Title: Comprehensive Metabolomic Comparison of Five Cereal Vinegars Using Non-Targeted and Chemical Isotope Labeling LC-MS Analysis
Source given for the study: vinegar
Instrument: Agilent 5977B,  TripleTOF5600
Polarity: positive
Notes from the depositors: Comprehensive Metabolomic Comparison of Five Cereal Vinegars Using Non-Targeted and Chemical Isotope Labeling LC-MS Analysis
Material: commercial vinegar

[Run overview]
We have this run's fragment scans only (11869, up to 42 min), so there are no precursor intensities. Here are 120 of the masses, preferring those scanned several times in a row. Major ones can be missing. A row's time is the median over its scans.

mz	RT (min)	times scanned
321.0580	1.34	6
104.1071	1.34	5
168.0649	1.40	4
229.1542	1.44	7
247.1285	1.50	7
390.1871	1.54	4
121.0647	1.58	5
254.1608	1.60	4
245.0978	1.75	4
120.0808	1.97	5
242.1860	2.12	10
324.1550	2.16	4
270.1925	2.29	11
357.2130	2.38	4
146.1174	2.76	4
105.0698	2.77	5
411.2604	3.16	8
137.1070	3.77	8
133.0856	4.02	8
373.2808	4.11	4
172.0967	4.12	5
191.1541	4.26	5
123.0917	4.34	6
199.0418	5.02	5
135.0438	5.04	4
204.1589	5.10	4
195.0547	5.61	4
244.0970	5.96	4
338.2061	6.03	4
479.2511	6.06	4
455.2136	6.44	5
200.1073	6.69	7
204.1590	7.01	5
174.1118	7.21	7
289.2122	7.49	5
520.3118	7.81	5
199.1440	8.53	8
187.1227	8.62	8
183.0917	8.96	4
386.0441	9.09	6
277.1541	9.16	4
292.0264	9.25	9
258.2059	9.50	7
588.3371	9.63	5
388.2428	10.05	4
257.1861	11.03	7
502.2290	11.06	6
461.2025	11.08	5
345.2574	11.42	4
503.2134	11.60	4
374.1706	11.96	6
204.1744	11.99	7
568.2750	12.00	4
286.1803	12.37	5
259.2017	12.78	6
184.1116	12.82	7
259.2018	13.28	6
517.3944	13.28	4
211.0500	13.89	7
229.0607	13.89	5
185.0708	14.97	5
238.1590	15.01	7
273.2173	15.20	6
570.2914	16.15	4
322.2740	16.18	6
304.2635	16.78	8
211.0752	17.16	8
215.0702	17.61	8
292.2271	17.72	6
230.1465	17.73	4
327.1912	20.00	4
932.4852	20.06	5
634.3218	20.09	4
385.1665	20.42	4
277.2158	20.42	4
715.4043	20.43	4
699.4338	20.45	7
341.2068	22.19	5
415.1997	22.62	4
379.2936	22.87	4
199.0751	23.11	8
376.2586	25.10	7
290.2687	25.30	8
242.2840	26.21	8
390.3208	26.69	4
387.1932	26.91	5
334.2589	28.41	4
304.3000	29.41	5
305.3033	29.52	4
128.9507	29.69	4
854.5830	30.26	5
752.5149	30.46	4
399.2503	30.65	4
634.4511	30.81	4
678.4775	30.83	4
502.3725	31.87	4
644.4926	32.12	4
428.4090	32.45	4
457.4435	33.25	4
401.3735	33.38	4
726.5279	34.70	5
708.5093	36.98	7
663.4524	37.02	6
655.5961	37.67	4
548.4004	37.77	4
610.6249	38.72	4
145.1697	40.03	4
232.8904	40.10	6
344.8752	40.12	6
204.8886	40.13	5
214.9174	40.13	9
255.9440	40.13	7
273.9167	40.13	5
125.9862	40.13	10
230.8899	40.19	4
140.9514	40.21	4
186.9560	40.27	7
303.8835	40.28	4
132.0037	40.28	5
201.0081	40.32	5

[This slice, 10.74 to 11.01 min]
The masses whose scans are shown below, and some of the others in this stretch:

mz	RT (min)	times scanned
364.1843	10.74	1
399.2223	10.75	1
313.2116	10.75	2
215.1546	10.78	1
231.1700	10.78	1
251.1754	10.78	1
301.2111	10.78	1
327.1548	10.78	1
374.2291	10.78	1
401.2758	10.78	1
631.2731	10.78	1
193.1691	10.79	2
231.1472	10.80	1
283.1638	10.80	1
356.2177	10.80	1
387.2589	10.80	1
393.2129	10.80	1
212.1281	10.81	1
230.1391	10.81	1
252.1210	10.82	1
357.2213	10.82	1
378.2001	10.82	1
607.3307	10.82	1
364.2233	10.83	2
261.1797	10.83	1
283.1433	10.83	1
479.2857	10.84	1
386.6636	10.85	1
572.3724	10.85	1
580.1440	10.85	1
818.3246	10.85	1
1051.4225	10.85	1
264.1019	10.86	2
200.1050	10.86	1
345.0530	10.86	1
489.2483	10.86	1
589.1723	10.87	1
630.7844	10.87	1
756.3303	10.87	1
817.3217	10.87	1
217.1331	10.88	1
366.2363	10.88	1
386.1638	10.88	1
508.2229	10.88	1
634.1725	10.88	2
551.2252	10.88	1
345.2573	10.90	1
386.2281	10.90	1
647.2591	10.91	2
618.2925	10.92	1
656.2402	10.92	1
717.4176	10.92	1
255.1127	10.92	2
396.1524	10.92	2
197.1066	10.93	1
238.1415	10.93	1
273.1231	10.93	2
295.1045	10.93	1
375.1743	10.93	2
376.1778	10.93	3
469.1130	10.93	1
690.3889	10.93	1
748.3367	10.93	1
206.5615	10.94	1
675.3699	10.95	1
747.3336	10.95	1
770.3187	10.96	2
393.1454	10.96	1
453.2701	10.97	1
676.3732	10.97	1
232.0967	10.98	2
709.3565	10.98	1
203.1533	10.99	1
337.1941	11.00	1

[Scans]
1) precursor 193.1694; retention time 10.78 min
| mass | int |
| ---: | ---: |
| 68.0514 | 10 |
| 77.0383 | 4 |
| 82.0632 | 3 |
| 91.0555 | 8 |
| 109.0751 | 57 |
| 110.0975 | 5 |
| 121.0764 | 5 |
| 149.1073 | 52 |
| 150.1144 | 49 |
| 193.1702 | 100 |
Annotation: C12H21N2+; most likely C12H20N2 as [M+H]+. No structure assigned.
Peak formulas, by exact mass: m/z 77.0383 C6H5+ (C6H16N2 lost); m/z 91.0555 C7H7+ (C5H14N2 lost); m/z 109.0751 C6H9N2+ (C6H12 lost); m/z 110.0975 C7H12N+ (C5H9N lost); m/z 121.0764 C7H9N2+ (C5H12 lost); m/z 149.1073 C9H13N2+ (C3H8 lost); m/z 193.1702 C12H21N2+ (precursor)
Structure candidates for C12H20N2 [M+H]+, most likely first: CC(C)Cc1nc2c([nH]1)CC(C)CC2 25%; 2-butyl-6-methyl-4,5,6,7-tetrahydro-1H-benzimidazole, CCCCc1nc2c([nH]1)CC(C)CC2 15%; CC(C)Cc1nc2c([nH]1)CCCC2C 3%; something else 57%

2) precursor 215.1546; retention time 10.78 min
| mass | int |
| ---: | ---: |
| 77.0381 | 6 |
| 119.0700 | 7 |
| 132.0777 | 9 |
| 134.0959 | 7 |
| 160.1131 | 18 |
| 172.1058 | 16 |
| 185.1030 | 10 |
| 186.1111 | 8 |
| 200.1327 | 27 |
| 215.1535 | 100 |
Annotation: Ion formula probably C14H19N2+.

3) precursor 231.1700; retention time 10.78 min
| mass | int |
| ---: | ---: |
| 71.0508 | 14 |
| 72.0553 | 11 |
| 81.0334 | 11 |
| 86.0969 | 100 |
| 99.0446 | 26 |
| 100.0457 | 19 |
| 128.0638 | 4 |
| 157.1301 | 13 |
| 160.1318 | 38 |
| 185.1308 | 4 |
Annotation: C11H23N2O3+; most likely C11H22N2O3 as [M+H]+. No structure assigned.
Peak formulas, by exact mass: m/z 81.0334 C5H5O+; m/z 86.0969 C5H12N+ (C6H11NO3 lost); m/z 99.0446 C5H7O2+ (C6H16N2O lost)
Structure candidates for C11H22N2O3 [M+H]+, most likely first: ethyl 2-[[(2S)-2-aminopropanoyl]amino]-3-methylpentanoate, CCOC(=O)C(NC(=O)C(C)N)C(C)CC 13%; something else 87%

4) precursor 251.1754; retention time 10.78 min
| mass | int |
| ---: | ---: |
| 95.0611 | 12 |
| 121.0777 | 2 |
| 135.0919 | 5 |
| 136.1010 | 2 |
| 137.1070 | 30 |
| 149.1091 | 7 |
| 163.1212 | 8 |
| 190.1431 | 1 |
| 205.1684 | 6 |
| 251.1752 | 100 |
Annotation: Tentative formulas, best first: C14H23N2O2+ 0.83. Top candidate: [M+H]+ of C14H22N2O2. If C14H23N2O2+: fragments: 205.1684 C13H21N2+, 137.1070 C8H13N2+, 135.0919 C8H11N2+, 95.0611 C5H7N2+. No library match.

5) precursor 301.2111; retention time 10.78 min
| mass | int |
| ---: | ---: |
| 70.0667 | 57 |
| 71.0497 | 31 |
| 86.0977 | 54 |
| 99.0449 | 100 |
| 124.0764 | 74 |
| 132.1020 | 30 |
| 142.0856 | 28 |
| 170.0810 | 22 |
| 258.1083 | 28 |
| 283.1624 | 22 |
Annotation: Fragments with one fitting formula: 124.0764 C7H10NO+, 99.0449 C5H7O2+, 86.0977 C5H12N+. No confident formula. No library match.

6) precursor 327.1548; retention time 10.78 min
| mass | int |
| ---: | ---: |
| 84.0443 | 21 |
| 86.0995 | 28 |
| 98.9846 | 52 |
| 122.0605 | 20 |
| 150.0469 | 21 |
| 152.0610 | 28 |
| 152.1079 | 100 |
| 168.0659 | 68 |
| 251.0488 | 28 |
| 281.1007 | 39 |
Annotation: Fragments with one fitting formula: 152.1079 C9H14NO+, 84.0443 C4H6NO+. No confident formula. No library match.

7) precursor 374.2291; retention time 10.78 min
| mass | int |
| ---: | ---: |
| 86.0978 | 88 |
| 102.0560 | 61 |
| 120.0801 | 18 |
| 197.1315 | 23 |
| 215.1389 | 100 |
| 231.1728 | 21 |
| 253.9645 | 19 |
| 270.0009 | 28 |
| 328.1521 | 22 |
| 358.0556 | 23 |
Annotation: Fragments with one fitting formula: 102.0560 C4H8NO2+. No confident formula. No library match.

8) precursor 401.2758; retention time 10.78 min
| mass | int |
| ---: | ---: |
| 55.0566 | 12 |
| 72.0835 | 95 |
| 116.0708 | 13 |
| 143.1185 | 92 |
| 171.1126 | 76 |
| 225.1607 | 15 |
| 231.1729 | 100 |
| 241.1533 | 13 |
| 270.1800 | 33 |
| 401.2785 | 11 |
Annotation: C19H37N4O5+; most likely C19H36N4O5 as [M+H]+. No structure assigned.
Peak formulas, by exact mass: m/z 116.0708 C5H10NO2+; m/z 143.1185 C7H15N2O+; m/z 171.1126 C8H15N2O2+; m/z 225.1607 C12H21N2O2+ (C7H16N2O3 lost); m/z 231.1729 C16H23O+; m/z 241.1533 C12H21N2O3+ (C7H16N2O2 lost); m/z 270.1800 C13H24N3O3+ (C6H13NO2 lost); m/z 401.2785 C19H37N4O5+ (precursor)
Structure candidates for C19H36N4O5 [M+H]+, most likely first: CC(C)CC(NC(=O)C(NC(=O)C(C)NC(=O)C(N)C(C)C)C(C)C)C(=O)O (in silico) 14%; CCC(C)C(NC(=O)C(NC(=O)C(C)NC(=O)C(N)C(C)C)C(C)C)C(=O)O 11%; something else 75%

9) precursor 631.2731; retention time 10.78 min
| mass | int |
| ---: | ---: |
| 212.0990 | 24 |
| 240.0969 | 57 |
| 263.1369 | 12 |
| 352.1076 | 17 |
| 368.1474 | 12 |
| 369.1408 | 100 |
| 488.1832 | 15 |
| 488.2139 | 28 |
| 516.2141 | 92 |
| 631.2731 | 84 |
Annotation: C29H39N6O10+; most likely C29H38N6O10 as [M+H]+. No structure assigned. Class: Polypeptides.
Peak formulas, by exact mass: m/z 240.0969 C10H14N3O4+; m/z 352.1076 C10H18N5O9+; m/z 369.1408 C15H21N4O7+; m/z 488.1832 C27H26N3O6+; m/z 488.2139 C23H30N5O7+ (C6H9NO3 lost); m/z 631.2731 C29H39N6O10+ (precursor)
Structure candidates for C29H38N6O10 [M+H]+, most likely first: NC(=O)CCC(NC(=O)C1CCC(=O)N1)C(=O)NC(CCC(=O)O)C(=O)NC(Cc1ccccc1)C(=O)N1CCCC1C(=O)O (in silico) 17%; something else 83%

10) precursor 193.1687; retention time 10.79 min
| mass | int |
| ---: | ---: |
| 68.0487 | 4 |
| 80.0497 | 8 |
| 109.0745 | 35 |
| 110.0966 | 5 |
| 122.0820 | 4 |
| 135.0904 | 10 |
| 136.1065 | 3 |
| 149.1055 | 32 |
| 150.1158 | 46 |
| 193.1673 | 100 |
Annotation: Fragments with one fitting formula: 110.0966 C7H12N+, 80.0497 C5H6N+. No confident formula. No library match.

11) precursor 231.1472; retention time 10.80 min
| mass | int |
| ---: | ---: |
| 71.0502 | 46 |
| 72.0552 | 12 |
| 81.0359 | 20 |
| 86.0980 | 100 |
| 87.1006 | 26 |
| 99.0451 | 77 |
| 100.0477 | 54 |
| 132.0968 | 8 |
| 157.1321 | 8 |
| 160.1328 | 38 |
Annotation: Fragments with one fitting formula: 71.0502 C4H7O+. No confident formula. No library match.

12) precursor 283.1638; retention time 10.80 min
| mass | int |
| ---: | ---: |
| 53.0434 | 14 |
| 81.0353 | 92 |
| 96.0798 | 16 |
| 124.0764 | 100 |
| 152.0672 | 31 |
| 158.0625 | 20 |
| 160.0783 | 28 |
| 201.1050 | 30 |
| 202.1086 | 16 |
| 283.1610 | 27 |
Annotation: Ion formula probably C12H24N2NaO4+. This ion alone may not settle the call.

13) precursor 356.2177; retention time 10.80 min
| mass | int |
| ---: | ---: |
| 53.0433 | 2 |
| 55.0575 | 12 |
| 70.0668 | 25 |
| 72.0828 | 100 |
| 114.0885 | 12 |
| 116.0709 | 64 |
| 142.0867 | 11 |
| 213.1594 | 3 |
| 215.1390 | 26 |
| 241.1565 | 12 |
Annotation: Ion formula C17H30N3O5+; adduct and structure open. This ion alone may not settle the call. Some main peaks are unassigned, so the spectrum may be mixed.

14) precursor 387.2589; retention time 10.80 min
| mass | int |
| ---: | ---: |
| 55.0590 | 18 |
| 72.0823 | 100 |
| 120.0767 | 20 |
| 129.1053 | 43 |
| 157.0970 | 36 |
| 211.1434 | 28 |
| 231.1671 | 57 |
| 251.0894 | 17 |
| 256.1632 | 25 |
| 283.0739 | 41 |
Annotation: Ion formula probably C18H35N4O5+. Some main peaks are unassigned, so the spectrum may be mixed.

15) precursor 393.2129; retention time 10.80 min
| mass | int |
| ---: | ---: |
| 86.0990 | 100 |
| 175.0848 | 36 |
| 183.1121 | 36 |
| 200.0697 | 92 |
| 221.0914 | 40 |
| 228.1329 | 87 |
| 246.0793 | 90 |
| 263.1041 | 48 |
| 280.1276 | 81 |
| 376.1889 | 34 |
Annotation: Ion formula C19H29N4O5+; adduct and structure open. Class: Polypeptides.
Peak formulas, by exact mass: m/z 183.1121 C9H15N2O2+; m/z 200.0697 C12H10NO2+ (C7H19N3O3 lost); m/z 221.0914 C11H13N2O3+ (C8H16N2O2 lost); m/z 228.1329 C10H18N3O3+ (C9H11NO2 lost); m/z 263.1041 C13H15N2O4+ (C6H14N2O lost); m/z 280.1276 C13H18N3O4+ (C6H11NO lost); m/z 376.1889 C19H26N3O5+ (NH3 lost)

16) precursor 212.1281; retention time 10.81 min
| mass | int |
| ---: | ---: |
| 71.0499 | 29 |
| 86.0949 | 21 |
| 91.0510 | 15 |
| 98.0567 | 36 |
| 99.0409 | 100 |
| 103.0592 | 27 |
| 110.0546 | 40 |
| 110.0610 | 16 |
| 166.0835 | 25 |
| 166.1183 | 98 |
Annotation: Ion formula probably C11H18NO3+. This ion alone may not settle the call. Some main peaks are unassigned, so the spectrum may be mixed.

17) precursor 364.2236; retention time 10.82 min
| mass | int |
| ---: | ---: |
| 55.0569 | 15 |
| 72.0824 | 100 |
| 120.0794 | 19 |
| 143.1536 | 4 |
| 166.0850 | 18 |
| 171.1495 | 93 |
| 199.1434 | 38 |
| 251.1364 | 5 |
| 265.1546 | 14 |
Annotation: Ion formula C19H30N3O4+; adduct and structure open. Class: Polypeptides.
Peak formulas, by exact mass: m/z 166.0850 C9H12NO2+ (C10H18N2O2 lost); m/z 171.1495 C9H19N2O+ (C10H11NO3 lost); m/z 199.1434 C10H19N2O2+ (C9H11NO2 lost); m/z 265.1546 C14H21N2O3+ (C5H9NO lost)

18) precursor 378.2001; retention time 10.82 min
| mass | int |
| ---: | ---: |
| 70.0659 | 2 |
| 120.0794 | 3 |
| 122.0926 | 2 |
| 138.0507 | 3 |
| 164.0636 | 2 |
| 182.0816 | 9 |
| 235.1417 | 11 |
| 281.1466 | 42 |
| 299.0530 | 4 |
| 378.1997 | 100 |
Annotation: C17H29N3NaO5+; most likely C17H29N3O5 as [M+Na]+. No structure assigned. Class: Carboxylic acids and derivatives.
Peak formulas, by exact mass: m/z 70.0659 C4H8N+; m/z 120.0794 C6H11NNa+; m/z 122.0926 C3H12N3O2+; m/z 182.0816 C9H12NO3+ (C8H17N2NaO2 lost); m/z 235.1417 C11H20N2NaO2+ (C6H9NO3 lost); m/z 281.1466 C12H22N2NaO4+ (C5H7NO lost); m/z 378.1997 C17H29N3NaO5+ (precursor)

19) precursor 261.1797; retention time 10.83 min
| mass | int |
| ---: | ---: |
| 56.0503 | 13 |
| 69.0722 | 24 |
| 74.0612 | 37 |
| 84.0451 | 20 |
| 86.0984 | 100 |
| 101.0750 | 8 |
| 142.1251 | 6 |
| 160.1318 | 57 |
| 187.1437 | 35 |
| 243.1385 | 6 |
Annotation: Fragments with one fitting formula: 84.0451 C4H6NO+, 56.0503 C3H6N+. No confident formula. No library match.

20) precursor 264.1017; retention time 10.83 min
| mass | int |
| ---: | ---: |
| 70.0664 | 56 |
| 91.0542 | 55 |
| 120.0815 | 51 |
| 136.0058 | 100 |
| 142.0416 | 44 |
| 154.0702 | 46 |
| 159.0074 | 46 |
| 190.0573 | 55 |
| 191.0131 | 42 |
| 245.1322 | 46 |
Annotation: Fragments with one fitting formula: 120.0815 C8H10N+, 91.0542 C7H7+, 70.0664 C4H8N+. No confident formula. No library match.

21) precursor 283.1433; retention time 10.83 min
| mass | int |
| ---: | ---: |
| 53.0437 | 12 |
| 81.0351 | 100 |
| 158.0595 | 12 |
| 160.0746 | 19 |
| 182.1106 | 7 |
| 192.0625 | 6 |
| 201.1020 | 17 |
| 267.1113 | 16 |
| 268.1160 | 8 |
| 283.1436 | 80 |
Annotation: C17H19N2O2+; most likely C17H18N2O2 as [M+H]+. No structure assigned.

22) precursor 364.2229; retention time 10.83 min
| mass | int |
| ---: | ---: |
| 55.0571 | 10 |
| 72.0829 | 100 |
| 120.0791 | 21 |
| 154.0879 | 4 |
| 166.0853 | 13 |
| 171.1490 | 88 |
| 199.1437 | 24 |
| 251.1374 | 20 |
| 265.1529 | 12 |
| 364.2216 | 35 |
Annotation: Ion formula C19H30N3O4+; adduct and structure open.
Peak formulas, by exact mass: m/z 166.0853 C9H12NO2+ (C10H18N2O2 lost); m/z 171.1490 C9H19N2O+ (C10H11NO3 lost); m/z 199.1437 C10H19N2O2+ (C9H11NO2 lost); m/z 251.1374 C13H19N2O3+ (C6H11NO lost); m/z 265.1529 C14H21N2O3+ (C5H9NO lost); m/z 364.2216 C19H30N3O4+ (precursor)

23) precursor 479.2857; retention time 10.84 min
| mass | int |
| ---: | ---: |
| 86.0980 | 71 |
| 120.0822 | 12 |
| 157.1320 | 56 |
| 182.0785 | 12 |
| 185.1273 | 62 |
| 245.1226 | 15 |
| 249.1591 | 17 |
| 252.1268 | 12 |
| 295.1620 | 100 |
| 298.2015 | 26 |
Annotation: C24H39N4O6+; most likely C24H38N4O6 as [M+H]+. No structure assigned. Class: Polypeptides.
Peak formulas, by exact mass: m/z 120.0822 C8H10N+; m/z 185.1273 C9H17N2O2+; m/z 245.1226 C9H17N4O4+; m/z 249.1591 C14H21N2O2+; m/z 295.1620 C10H23N4O6+ (C14H16 lost); m/z 298.2015 C16H28NO4+ (C8H11N3O2 lost)
Structure candidates for C24H38N4O6 [M+H]+, most likely first: CCC(C)C(NC(=O)C(C)N)C(=O)NC(C(=O)NC(Cc1ccc(O)cc1)C(=O)O)C(C)CC (in silico) 7%; CCC(C)C(NC(=O)C(C)N)C(=O)NC(CC(C)C)C(=O)NC(Cc1ccc(O)cc1)C(=O)O (in silico) 3%; something else 90%

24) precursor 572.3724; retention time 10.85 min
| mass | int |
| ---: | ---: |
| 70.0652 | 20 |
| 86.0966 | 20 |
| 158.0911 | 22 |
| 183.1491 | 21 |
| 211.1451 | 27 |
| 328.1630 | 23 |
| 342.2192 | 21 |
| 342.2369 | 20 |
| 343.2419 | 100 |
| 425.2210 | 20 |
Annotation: Fragments with one fitting formula: 86.0966 C5H12N+, 70.0652 C4H8N+. No confident formula. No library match.

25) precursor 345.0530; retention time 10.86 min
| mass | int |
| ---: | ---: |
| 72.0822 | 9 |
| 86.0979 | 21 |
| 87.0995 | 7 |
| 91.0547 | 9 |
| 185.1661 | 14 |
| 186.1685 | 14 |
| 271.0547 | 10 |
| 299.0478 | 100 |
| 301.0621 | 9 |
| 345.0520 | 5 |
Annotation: Losses from the precursor: CH2O2 to 299.0478, C2H2O3 to 271.0547. Fragments with one fitting formula: 91.0547 C7H7+. Tentative formulas, best first: C16H13N2O5S+ 0.37. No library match.

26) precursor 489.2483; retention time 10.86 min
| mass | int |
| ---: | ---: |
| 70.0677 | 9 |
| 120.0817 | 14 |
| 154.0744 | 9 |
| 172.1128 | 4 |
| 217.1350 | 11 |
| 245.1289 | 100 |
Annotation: Ion formula C28H33N4O4+; adduct and structure open. Class: Carboxylic acids and derivatives.
Peak formulas, by exact mass: m/z 120.0817 C8H10N+; m/z 172.1128 C12H14N+; m/z 217.1350 C13H17N2O+; m/z 245.1289 C14H17N2O2+

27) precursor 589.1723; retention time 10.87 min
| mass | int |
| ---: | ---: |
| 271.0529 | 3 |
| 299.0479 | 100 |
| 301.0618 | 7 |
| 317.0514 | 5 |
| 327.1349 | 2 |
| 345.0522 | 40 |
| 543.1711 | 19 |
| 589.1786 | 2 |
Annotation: Losses from the precursor: CH2O2 to 543.1711. No confident formula. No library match.

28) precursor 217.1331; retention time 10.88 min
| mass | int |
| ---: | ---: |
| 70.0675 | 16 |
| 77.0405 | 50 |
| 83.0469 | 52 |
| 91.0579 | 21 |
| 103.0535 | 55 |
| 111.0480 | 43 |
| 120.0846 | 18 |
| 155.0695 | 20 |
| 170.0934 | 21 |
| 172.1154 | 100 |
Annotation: Ion formula probably C13H17N2O+. May be an in-source fragment. Some main peaks are unassigned, so the spectrum may be mixed.

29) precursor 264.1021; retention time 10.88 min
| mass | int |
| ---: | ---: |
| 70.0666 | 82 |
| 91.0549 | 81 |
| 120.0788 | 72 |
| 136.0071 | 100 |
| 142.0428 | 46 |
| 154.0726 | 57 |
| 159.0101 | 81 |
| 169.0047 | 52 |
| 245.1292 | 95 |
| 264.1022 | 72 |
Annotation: Fragments with one fitting formula: 91.0549 C7H7+. No confident formula. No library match.

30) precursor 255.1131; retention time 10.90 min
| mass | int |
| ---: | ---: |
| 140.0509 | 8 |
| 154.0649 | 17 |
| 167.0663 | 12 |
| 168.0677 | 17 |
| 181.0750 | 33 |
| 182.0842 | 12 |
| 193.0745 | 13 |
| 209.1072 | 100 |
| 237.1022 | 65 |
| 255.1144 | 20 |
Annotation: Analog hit: 3-(9H-pyrido(3,4-b)indol-1-yl)propanoic acid | O=C(O)CCc1nccc2c1[nH]c1ccccc12 | [M+H]+ | delta +14.0157 | +CH2. 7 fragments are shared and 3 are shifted. Ion C15H15N2O2+, neutral C15H14N2O2. The link is tentative.
Peak formulas, by exact mass: m/z 154.0649 C11H8N+ (C4H7NO2 lost); m/z 181.0750 C12H9N2+ (C3H6O2 lost); m/z 209.1072 C14H13N2+ (CH2O2 lost); m/z 237.1022 C15H13N2O+ (H2O lost); m/z 255.1144 C15H15N2O2+ (precursor)

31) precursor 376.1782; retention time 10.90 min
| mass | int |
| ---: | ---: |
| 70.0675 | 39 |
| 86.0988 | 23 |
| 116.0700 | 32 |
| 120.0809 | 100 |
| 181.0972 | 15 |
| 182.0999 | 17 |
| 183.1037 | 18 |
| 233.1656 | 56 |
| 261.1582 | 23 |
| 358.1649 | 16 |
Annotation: Fragments with one fitting formula: 120.0809 C8H10N+, 116.0700 C5H10NO2+. No confident formula. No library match.

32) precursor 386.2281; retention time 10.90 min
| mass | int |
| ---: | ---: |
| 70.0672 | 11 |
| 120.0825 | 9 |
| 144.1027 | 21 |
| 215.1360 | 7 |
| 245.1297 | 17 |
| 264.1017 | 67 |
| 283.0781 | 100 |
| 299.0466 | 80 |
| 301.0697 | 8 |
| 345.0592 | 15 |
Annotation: Fragments with one fitting formula: 144.1027 C7H14NO2+. No confident formula. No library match.

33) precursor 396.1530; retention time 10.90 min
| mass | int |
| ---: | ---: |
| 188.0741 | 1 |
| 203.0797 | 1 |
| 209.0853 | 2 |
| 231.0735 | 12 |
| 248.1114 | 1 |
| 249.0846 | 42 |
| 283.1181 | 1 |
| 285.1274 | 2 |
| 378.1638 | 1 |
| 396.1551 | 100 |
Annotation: C19H23N3NaO5+; most likely C19H23N3O5 as [M+Na]+. No structure assigned.
Peak formulas, by exact mass: m/z 231.0735 C10H12N2NaO3+ (C9H11NO2 lost); m/z 249.0846 C10H14N2NaO4+ (C9H9NO lost); m/z 396.1551 C19H23N3NaO5+ (precursor)
Structure candidates for C19H23N3O5 [M+Na]+, most likely first: O=C1CCC(C(=O)N2CCCC2C(=O)NC(Cc2ccccc2)C(=O)O)N1 (in silico) 14%; something else 86%

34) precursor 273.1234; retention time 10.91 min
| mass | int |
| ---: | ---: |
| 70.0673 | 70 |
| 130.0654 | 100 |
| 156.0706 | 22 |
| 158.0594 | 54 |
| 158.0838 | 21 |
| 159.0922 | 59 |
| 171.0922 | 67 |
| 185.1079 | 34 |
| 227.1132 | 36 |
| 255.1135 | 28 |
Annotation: Losses from the precursor: H2O to 255.1135. Fragments with one fitting formula: 130.0654 C9H8N+. No confident formula. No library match.

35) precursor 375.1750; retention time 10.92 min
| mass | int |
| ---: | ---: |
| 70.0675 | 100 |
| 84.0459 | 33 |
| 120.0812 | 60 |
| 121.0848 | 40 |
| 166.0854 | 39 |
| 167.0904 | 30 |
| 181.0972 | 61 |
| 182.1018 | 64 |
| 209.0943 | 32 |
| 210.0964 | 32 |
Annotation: Fragments with one fitting formula: 121.0848 C5H13O3+, 120.0812 C8H10N+. No confident formula. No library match.

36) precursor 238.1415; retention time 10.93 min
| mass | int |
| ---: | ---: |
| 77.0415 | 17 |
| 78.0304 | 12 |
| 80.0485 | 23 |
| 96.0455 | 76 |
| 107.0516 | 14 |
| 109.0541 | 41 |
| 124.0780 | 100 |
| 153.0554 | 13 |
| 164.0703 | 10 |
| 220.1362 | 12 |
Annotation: No confident formula. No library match.

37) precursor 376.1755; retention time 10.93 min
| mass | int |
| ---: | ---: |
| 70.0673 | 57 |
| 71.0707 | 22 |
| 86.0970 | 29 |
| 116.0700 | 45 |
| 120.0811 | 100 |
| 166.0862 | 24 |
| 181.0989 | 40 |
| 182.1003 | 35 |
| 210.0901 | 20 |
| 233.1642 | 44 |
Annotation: Fragments with one fitting formula: 120.0811 C8H10N+, 116.0700 C5H10NO2+, 86.0970 C5H12N+. No confident formula. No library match.

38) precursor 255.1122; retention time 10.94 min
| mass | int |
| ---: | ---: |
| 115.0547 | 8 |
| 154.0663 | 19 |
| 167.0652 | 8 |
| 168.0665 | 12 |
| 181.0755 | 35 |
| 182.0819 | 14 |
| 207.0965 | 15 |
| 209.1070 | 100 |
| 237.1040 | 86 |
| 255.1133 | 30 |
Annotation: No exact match. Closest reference: 3-(9H-pyrido(3,4-b)indol-1-yl)propanoic acid, O=C(O)CCc1nccc2c1[nH]c1ccccc12 ([M+H]+ 241.0972), shifted by +14.0157 (+CH2). (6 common, 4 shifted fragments) So [M+H]+ of C15H14N2O2. Reads as one more CH2 (methylated form or homolog). The link is tentative.
Peak formulas, by exact mass: m/z 115.0547 C9H7+ (C6H8N2O2 lost); m/z 154.0663 C11H8N+ (C4H7NO2 lost); m/z 181.0755 C12H9N2+ (C3H6O2 lost); m/z 209.1070 C14H13N2+ (CH2O2 lost); m/z 237.1040 C15H13N2O+ (H2O lost); m/z 255.1133 C15H15N2O2+ (precursor)

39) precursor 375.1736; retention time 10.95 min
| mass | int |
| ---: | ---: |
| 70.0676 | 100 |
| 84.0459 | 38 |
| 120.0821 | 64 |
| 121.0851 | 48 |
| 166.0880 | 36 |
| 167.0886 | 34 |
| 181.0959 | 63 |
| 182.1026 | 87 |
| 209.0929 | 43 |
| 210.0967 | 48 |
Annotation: Fragments with one fitting formula: 121.0851 C5H13O3+, 120.0821 C8H10N+. No confident formula. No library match.

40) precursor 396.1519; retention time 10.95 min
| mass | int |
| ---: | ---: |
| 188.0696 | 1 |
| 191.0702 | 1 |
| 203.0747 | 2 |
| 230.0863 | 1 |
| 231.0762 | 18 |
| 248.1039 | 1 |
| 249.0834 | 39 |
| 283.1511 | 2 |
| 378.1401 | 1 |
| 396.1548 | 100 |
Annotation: C19H23N3NaO5+; most likely C19H23N3O5 as [M+Na]+. No structure assigned.
Peak formulas, by exact mass: m/z 231.0762 C12H11N2O3+ (C7H12NNaO2 lost); m/z 249.0834 C10H14N2NaO4+ (C9H9NO lost); m/z 396.1548 C19H23N3NaO5+ (precursor)
Structure candidates for C19H23N3O5 [M+Na]+, most likely first: O=C1CCC(C(=O)N2CCCC2C(=O)NC(Cc2ccccc2)C(=O)O)N1 (in silico) 14%; something else 86%

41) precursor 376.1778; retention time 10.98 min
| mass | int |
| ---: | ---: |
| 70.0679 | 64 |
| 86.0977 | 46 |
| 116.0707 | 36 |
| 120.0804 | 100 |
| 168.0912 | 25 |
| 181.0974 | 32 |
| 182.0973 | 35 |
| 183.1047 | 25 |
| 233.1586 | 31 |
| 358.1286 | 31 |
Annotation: Fragments with one fitting formula: 116.0707 C5H10NO2+, 86.0977 C5H12N+. No confident formula. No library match.

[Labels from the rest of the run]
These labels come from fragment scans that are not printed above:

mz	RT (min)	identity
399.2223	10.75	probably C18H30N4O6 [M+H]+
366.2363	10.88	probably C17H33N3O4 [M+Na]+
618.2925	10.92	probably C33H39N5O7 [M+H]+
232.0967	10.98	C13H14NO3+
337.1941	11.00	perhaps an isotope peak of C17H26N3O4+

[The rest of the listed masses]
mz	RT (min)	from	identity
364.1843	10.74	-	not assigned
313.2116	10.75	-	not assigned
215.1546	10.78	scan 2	tentatively C14H19N2+
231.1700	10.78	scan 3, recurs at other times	probably C11H22N2O3 [M+H]+ (perhaps background, or a peak's tail)
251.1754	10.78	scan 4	not assigned
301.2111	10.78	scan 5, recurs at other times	not assigned (perhaps background, or a peak's tail)
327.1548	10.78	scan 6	not assigned
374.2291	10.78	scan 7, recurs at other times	not assigned (perhaps background, or a peak's tail)
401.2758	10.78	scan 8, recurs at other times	probably C19H36N4O5 [M+H]+ (perhaps background, or a peak's tail)
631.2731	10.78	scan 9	probably C29H38N6O10 [M+H]+
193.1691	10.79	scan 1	probably C12H20N2 [M+H]+
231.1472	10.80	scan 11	not assigned
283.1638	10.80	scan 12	tentatively C12H24N2NaO4+
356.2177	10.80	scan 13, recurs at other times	probably C17H30N3O5+ (the spectrum may be mixed) (perhaps background, or a peak's tail)
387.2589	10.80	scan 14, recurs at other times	tentatively C18H35N4O5+ (the spectrum may be mixed) (perhaps background, or a peak's tail)
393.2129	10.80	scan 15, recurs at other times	C19H29N4O5+ (perhaps background, or a peak's tail)
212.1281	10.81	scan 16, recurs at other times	tentatively C11H18NO3+ (the spectrum may be mixed) (perhaps background, or a peak's tail)
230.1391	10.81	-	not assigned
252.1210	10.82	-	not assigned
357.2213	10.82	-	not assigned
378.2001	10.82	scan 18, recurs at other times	probably C17H29N3O5 [M+Na]+ (perhaps background, or a peak's tail)
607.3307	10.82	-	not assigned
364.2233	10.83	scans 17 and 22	C19H30N3O4+
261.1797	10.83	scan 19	not assigned
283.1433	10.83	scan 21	probably C17H18N2O2 [M+H]+
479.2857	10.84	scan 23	probably C24H38N4O6 [M+H]+
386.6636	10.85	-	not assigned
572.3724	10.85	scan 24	not assigned
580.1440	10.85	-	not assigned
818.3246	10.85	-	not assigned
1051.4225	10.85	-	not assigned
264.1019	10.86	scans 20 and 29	not assigned
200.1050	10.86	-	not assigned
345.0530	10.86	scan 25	not assigned
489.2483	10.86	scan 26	C28H33N4O4+
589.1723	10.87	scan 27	not assigned
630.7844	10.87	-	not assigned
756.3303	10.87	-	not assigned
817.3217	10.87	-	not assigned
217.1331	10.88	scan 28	tentatively C13H17N2O+ (the spectrum may be mixed)
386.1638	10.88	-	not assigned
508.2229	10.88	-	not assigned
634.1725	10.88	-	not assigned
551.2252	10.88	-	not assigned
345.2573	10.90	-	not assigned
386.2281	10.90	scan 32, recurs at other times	not assigned (perhaps background, or a peak's tail)
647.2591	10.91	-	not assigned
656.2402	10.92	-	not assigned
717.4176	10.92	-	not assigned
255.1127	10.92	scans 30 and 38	probably C15H14N2O2 [M+H]+
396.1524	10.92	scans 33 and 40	probably C19H23N3O5 [M+Na]+
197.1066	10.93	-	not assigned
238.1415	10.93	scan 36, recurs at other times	not assigned (perhaps background, or a peak's tail)
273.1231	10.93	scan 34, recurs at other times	not assigned (perhaps background, or a peak's tail)
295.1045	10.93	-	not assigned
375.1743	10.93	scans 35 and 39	not assigned
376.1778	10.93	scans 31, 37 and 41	not assigned
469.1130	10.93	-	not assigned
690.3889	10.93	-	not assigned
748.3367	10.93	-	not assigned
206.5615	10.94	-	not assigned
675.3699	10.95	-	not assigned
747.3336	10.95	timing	probably [2M+H]+ of the molecule that gives 396.1524 (C19H23N3O5)
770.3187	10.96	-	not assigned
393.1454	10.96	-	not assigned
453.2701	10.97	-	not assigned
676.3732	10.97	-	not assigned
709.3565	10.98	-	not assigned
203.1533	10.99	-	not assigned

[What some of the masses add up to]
- At 10.92 min, 2 masses probably come from one molecule, C19H23N3O5: 396.1524 [M+Na]+ and 747.3336 [2M+H]+.